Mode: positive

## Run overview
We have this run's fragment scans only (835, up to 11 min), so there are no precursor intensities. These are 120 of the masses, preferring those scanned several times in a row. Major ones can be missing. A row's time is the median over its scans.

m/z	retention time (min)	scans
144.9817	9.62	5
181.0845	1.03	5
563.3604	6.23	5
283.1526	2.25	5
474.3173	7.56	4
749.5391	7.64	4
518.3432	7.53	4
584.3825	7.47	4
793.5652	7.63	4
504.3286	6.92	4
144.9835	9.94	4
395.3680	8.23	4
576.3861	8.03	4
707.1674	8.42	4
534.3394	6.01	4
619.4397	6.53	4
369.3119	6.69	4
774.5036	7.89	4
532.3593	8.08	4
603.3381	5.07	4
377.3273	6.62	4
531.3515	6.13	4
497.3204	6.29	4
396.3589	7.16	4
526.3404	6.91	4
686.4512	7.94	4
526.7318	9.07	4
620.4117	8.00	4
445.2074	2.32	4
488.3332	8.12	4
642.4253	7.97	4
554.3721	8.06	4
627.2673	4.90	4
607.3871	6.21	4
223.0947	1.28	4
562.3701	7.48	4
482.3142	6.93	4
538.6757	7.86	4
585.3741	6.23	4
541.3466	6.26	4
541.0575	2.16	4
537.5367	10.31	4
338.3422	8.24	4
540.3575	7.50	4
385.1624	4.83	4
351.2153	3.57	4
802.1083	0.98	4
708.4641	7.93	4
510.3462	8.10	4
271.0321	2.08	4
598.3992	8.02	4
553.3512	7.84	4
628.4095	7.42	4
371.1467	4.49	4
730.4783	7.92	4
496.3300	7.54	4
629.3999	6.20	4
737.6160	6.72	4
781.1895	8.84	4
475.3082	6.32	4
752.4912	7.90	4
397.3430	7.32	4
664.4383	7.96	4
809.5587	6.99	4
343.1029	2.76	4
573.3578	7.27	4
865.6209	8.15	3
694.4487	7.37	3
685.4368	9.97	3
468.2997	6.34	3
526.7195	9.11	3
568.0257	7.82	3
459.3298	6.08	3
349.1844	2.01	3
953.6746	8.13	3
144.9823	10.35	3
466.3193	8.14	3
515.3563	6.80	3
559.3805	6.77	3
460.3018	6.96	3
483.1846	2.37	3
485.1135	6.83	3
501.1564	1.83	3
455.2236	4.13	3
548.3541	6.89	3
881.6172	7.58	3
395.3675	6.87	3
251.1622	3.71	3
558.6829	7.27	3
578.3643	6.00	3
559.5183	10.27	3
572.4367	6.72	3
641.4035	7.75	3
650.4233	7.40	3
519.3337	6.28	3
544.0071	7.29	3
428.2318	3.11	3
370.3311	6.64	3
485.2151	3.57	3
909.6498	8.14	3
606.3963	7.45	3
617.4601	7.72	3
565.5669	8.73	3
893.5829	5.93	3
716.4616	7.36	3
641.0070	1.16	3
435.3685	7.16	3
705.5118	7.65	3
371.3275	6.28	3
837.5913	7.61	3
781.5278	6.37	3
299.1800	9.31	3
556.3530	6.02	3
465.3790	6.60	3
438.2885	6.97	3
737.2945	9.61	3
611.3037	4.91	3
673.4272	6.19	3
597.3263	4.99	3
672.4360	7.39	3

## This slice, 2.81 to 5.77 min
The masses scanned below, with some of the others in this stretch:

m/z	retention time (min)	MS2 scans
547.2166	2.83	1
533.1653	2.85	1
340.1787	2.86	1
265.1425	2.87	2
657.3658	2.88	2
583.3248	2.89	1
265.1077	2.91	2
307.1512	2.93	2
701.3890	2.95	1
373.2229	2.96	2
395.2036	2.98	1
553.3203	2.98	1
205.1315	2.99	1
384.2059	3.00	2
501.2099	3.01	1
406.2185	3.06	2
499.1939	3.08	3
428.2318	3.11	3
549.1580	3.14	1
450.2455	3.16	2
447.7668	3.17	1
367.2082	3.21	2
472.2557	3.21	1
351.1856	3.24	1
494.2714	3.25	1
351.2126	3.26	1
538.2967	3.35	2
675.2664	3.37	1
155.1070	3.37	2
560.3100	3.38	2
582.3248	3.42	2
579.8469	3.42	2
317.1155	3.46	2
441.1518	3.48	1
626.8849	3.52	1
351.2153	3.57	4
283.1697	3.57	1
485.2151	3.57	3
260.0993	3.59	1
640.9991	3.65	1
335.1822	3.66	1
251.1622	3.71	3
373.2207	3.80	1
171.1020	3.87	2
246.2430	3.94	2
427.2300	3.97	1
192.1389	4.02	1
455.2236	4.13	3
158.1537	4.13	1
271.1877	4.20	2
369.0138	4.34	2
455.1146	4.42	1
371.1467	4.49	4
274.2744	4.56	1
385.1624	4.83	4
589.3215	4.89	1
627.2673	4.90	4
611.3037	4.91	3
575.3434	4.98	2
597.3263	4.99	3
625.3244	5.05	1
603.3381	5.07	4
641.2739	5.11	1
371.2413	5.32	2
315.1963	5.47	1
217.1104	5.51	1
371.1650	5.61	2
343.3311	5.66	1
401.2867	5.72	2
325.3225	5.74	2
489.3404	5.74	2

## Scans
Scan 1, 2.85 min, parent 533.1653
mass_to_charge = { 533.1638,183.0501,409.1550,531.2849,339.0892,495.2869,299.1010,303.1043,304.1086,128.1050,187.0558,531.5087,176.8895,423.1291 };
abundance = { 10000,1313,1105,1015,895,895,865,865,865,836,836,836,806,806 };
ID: Best ion formula, uncertain: C24H30NaO12+. This ion alone may not settle the call.

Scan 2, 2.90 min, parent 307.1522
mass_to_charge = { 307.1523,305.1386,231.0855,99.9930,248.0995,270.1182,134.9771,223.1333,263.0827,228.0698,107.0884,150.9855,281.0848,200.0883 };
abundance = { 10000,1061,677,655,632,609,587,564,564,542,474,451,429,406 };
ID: Best ion formula, uncertain: C15H24NaO5+. A better scan would help confirm this.

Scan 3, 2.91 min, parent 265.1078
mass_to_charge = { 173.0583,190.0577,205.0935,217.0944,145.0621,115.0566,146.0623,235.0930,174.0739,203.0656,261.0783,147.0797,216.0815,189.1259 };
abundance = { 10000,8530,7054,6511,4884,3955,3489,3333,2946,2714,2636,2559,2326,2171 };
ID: Ion formula C14H17O5+; adduct and structure open. A better scan would help confirm this.

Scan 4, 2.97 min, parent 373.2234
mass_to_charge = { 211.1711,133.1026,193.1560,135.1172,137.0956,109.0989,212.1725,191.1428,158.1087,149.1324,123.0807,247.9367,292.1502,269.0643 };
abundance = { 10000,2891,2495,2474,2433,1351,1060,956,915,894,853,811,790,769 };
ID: C19H33O7+; most likely C19H32O7 as [M+H]+. No structure assigned.

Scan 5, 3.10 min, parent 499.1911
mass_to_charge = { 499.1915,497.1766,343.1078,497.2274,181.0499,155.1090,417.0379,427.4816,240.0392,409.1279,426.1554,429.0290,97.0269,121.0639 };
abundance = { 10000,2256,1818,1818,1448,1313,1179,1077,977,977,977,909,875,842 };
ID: Best ion formula, uncertain: C25H32NaO9+. A better scan would help confirm this.

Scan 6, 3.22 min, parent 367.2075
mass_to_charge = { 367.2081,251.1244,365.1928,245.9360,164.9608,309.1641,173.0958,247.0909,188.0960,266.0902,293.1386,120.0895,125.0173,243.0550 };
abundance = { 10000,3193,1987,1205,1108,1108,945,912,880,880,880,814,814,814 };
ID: Ion formula C18H32NaO6+; adduct and structure open. A better scan would help confirm this.

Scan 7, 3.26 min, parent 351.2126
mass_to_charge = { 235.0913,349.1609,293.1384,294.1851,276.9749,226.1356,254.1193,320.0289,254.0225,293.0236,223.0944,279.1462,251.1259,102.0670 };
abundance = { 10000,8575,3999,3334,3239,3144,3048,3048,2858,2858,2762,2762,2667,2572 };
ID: Unknown.

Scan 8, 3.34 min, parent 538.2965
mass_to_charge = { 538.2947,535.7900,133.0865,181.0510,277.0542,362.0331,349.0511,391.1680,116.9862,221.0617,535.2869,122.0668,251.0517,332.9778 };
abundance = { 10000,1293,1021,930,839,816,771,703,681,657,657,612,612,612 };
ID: Best ion formula, uncertain: C26H45NNaO9+. This ion alone may not settle the call.

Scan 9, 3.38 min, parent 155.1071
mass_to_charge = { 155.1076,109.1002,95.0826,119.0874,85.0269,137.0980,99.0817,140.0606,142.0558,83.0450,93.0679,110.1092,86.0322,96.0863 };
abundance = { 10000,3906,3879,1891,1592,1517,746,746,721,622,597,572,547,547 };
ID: Ion formula C9H15O2+; adduct and structure open. A better scan would help confirm this.

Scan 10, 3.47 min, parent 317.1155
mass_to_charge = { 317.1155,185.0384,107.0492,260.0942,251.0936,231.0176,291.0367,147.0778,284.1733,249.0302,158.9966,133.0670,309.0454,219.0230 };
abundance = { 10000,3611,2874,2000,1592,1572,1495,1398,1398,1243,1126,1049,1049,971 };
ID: Best ion formula, uncertain: C19H18NaO3+. This ion alone may not settle the call. Much of the strong signal is not assigned to this ion.

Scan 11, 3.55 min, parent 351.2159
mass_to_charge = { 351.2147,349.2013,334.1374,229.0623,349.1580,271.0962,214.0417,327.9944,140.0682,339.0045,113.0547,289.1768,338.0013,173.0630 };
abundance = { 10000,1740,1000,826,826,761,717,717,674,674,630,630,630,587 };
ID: Best ion formula, uncertain: C20H31O5+. A better scan would help confirm this.

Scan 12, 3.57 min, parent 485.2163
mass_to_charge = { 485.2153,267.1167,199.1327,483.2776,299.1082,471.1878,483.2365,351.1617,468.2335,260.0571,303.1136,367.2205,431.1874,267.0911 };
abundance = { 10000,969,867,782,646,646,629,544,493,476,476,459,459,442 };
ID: Best ion formula, uncertain: C25H34NaO8+. A better scan would help confirm this.

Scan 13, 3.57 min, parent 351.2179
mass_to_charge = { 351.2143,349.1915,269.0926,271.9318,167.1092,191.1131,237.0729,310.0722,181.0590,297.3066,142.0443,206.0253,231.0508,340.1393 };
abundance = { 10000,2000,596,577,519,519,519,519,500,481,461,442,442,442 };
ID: Best ion formula, uncertain: C20H31O5+. A better scan would help confirm this.

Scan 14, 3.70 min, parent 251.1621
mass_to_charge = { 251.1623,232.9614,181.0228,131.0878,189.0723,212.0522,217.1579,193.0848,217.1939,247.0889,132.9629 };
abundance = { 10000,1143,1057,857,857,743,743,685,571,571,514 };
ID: Best ion formula, uncertain: C13H24NaO3+. A better scan would help confirm this.

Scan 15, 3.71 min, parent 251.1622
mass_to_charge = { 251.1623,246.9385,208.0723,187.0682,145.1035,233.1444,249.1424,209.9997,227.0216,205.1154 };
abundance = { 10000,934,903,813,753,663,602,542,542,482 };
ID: Best ion formula, uncertain: C13H24NaO3+. A better scan would help confirm this.

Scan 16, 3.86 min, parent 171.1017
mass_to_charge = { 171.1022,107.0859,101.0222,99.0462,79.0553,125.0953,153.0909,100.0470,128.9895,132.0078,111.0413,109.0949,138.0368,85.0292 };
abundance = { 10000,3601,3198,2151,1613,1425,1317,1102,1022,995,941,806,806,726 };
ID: Ion formula C9H15O3+; adduct and structure open.

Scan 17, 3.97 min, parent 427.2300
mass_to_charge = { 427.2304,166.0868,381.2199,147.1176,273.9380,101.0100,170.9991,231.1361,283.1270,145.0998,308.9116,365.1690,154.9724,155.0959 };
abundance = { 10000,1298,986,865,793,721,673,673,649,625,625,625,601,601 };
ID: Best ion formula, uncertain: C20H36NaO8+. A better scan would help confirm this.

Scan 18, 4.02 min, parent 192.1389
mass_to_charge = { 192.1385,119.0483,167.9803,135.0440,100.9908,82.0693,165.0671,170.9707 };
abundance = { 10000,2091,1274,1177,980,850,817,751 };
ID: Ion formula C12H18NO+; adduct and structure open. A better scan would help confirm this.

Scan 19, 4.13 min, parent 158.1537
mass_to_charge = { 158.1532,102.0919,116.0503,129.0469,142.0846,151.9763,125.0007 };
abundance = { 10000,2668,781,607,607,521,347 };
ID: C9H20NO+; most likely C9H19NO as [M+H]+. No structure assigned.

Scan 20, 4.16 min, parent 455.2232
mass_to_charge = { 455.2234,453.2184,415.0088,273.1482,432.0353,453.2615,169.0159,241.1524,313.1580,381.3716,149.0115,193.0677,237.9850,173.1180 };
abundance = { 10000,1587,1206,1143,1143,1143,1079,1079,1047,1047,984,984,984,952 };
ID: Best ion formula, uncertain: C21H36NaO9+. A better scan would help confirm this.

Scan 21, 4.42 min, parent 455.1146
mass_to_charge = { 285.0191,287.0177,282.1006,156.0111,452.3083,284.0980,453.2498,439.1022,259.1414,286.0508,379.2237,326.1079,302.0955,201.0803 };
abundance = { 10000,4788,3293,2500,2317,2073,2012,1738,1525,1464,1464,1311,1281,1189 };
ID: C19H24ClN4O5S+; most likely C19H23ClN4O5S as [M+H]+. No structure assigned. A better scan would help confirm this.
Possible structures for C19H23ClN4O5S [M+H]+ (probability): O=C(O)CCCCCCCC(=O)Nc1ccc(S(=O)(=O)Nc2ccc(Cl)nn2)cc1 (in silico) (0.13); none of these (0.87)
Peaks: 326.1079 = C15H21ClN3OS+; 302.0955 = C15H16N3O2S+; 287.0177 = C9H8ClN4O5+; 286.0508 = C9H17ClNO5S+; 285.0191 = C10H10ClN4O2S+; 284.0980 = C13H19ClN3S+; 282.1006 = C13H17ClN3O2+; 201.0803 = C7H13N4OS+; 156.0111 = C6H6NO2S+

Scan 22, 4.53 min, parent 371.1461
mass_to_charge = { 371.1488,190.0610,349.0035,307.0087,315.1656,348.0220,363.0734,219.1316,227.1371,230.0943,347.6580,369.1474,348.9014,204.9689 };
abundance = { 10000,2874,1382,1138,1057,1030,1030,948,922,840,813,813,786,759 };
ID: No annotation.

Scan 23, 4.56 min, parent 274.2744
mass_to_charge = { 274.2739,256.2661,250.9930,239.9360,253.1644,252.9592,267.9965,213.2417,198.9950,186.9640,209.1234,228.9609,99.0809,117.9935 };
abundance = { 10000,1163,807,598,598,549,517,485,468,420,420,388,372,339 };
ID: Ion formula C16H36NO2+; adduct and structure open. A better scan would help confirm this.

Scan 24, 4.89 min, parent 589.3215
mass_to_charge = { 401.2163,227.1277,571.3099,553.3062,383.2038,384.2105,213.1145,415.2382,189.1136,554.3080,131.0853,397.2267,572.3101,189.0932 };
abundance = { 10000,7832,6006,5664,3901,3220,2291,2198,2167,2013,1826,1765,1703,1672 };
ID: Ion formula C29H49O12+; adduct and structure open. A better scan would help confirm this.

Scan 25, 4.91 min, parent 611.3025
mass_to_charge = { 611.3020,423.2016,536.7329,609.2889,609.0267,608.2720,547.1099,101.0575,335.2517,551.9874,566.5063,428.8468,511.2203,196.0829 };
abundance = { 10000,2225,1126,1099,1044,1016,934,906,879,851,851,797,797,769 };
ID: Best ion formula, uncertain: C29H48NaO12+. A better scan would help confirm this.

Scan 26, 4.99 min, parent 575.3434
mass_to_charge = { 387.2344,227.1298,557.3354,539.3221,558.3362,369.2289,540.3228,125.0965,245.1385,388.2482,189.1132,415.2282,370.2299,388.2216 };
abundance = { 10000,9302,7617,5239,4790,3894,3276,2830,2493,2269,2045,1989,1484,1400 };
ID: Ion formula C29H51O11+; adduct and structure open. A better scan would help confirm this.

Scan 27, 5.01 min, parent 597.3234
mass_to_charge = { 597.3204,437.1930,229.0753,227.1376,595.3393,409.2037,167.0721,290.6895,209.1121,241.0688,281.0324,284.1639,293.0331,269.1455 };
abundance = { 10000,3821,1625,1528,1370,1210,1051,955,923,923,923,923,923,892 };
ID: Ion formula C29H50NaO11+; adduct and structure open. A better scan would help confirm this.

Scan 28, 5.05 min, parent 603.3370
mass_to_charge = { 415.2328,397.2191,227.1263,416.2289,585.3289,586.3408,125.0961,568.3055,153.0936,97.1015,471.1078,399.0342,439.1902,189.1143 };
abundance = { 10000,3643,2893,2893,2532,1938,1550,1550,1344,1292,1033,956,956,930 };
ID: Ion formula C30H51O12+; adduct and structure open.

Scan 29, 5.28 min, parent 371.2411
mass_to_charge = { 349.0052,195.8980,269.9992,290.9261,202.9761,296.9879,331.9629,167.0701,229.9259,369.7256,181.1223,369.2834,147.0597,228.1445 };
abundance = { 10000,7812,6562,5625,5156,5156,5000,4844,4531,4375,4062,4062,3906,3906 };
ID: Best ion formula, uncertain: C20H35O6+. A better scan would help confirm this. Much of the strong signal is not assigned to this ion.

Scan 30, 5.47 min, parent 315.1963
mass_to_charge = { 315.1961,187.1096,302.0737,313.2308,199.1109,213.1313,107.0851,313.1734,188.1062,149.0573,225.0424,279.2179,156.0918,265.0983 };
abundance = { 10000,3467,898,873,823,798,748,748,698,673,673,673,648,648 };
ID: Ion formula C20H27O3+; adduct and structure open. A better scan would help confirm this.

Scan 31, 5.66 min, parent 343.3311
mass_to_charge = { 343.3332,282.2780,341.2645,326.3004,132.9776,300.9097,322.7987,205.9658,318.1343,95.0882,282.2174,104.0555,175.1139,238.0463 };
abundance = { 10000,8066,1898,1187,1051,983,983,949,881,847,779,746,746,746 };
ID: Ion formula C20H43N2O2+; adduct and structure open. A better scan would help confirm this.

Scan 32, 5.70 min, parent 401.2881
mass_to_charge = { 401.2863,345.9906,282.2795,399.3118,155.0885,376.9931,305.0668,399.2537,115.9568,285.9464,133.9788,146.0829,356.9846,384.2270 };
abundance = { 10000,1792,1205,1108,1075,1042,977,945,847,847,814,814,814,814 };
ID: Ion formula C20H42NaO6+; adduct and structure open. This ion alone may not settle the call.

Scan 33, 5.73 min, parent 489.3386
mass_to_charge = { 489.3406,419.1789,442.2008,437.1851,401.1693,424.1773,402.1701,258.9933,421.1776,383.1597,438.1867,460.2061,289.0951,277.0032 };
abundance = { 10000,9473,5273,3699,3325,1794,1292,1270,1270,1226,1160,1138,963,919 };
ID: Best ion formula, uncertain: C24H50NaO8+. This ion alone may not settle the call. Much of the strong signal is not assigned to this ion.

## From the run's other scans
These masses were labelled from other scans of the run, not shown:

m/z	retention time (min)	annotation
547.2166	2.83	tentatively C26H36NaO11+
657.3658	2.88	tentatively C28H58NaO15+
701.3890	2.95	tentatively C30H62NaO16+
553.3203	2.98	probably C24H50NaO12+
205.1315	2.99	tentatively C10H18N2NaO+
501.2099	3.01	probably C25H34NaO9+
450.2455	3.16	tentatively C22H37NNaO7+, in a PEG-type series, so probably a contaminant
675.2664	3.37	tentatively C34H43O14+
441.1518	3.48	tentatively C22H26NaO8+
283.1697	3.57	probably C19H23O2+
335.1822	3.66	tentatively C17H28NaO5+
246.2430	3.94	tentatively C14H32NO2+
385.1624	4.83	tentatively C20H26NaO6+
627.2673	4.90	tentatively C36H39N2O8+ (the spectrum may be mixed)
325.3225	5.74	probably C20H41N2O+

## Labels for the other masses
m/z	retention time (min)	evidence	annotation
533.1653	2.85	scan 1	tentatively C24H30NaO12+
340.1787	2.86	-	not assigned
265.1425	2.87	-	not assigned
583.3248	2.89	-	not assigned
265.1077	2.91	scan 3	probably C14H17O5+
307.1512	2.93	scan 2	tentatively C15H24NaO5+
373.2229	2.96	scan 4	probably C19H32O7 [M+H]+
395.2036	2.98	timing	probably [M+Na]+ of the molecule that gives 373.2229 (C19H32O7)
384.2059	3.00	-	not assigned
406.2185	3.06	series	likely an ethoxylated polymer, in a series with steps of C2H4O
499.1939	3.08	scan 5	tentatively C25H32NaO9+
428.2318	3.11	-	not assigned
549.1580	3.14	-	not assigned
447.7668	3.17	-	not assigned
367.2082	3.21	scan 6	probably C18H32NaO6+
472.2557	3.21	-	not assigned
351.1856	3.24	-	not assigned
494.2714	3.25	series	likely an ethoxylated polymer, in a series with steps of C2H4O
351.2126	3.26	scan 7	not assigned
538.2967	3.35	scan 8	tentatively C26H45NNaO9+, in a PEG-type series, so probably a contaminant
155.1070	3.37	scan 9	probably C9H15O2+
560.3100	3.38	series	likely an ethoxylated polymer, in a series with steps of C2H4O
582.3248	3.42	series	likely an ethoxylated polymer, in a series with steps of C2H4O
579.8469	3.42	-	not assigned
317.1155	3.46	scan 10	tentatively C19H18NaO3+ (the spectrum may be mixed)
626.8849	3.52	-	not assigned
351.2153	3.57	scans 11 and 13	tentatively C20H31O5+
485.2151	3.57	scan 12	tentatively C25H34NaO8+
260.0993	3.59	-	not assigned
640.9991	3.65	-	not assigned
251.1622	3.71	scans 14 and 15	tentatively C13H24NaO3+
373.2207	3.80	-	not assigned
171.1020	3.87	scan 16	probably C9H15O3+
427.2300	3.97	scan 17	tentatively C20H36NaO8+
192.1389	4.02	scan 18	probably C12H18NO+
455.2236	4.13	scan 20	tentatively C21H36NaO9+
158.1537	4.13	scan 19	probably C9H19NO [M+H]+
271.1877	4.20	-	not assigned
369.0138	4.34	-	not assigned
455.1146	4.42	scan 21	probably C19H23ClN4O5S [M+H]+
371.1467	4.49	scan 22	not assigned
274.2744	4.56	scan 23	probably C16H36NO2+
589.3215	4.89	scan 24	probably C29H49O12+
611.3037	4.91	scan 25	tentatively C29H48NaO12+
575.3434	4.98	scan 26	probably C29H51O11+
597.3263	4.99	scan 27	probably C29H50NaO11+
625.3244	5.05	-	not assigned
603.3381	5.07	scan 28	probably C30H51O12+
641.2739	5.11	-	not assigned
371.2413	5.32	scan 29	tentatively C20H35O6+ (the spectrum may be mixed)
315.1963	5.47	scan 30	probably C20H27O3+
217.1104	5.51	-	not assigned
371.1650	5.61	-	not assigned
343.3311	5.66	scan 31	probably C20H43N2O2+
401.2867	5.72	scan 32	probably C20H42NaO6+
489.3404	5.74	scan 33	tentatively C24H50NaO8+ (the spectrum may be mixed)

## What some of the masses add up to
- At 2.96 min, 2 masses probably come from one molecule, C19H32O7: 373.2229 [M+H]+ and 395.2036 [M+Na]+.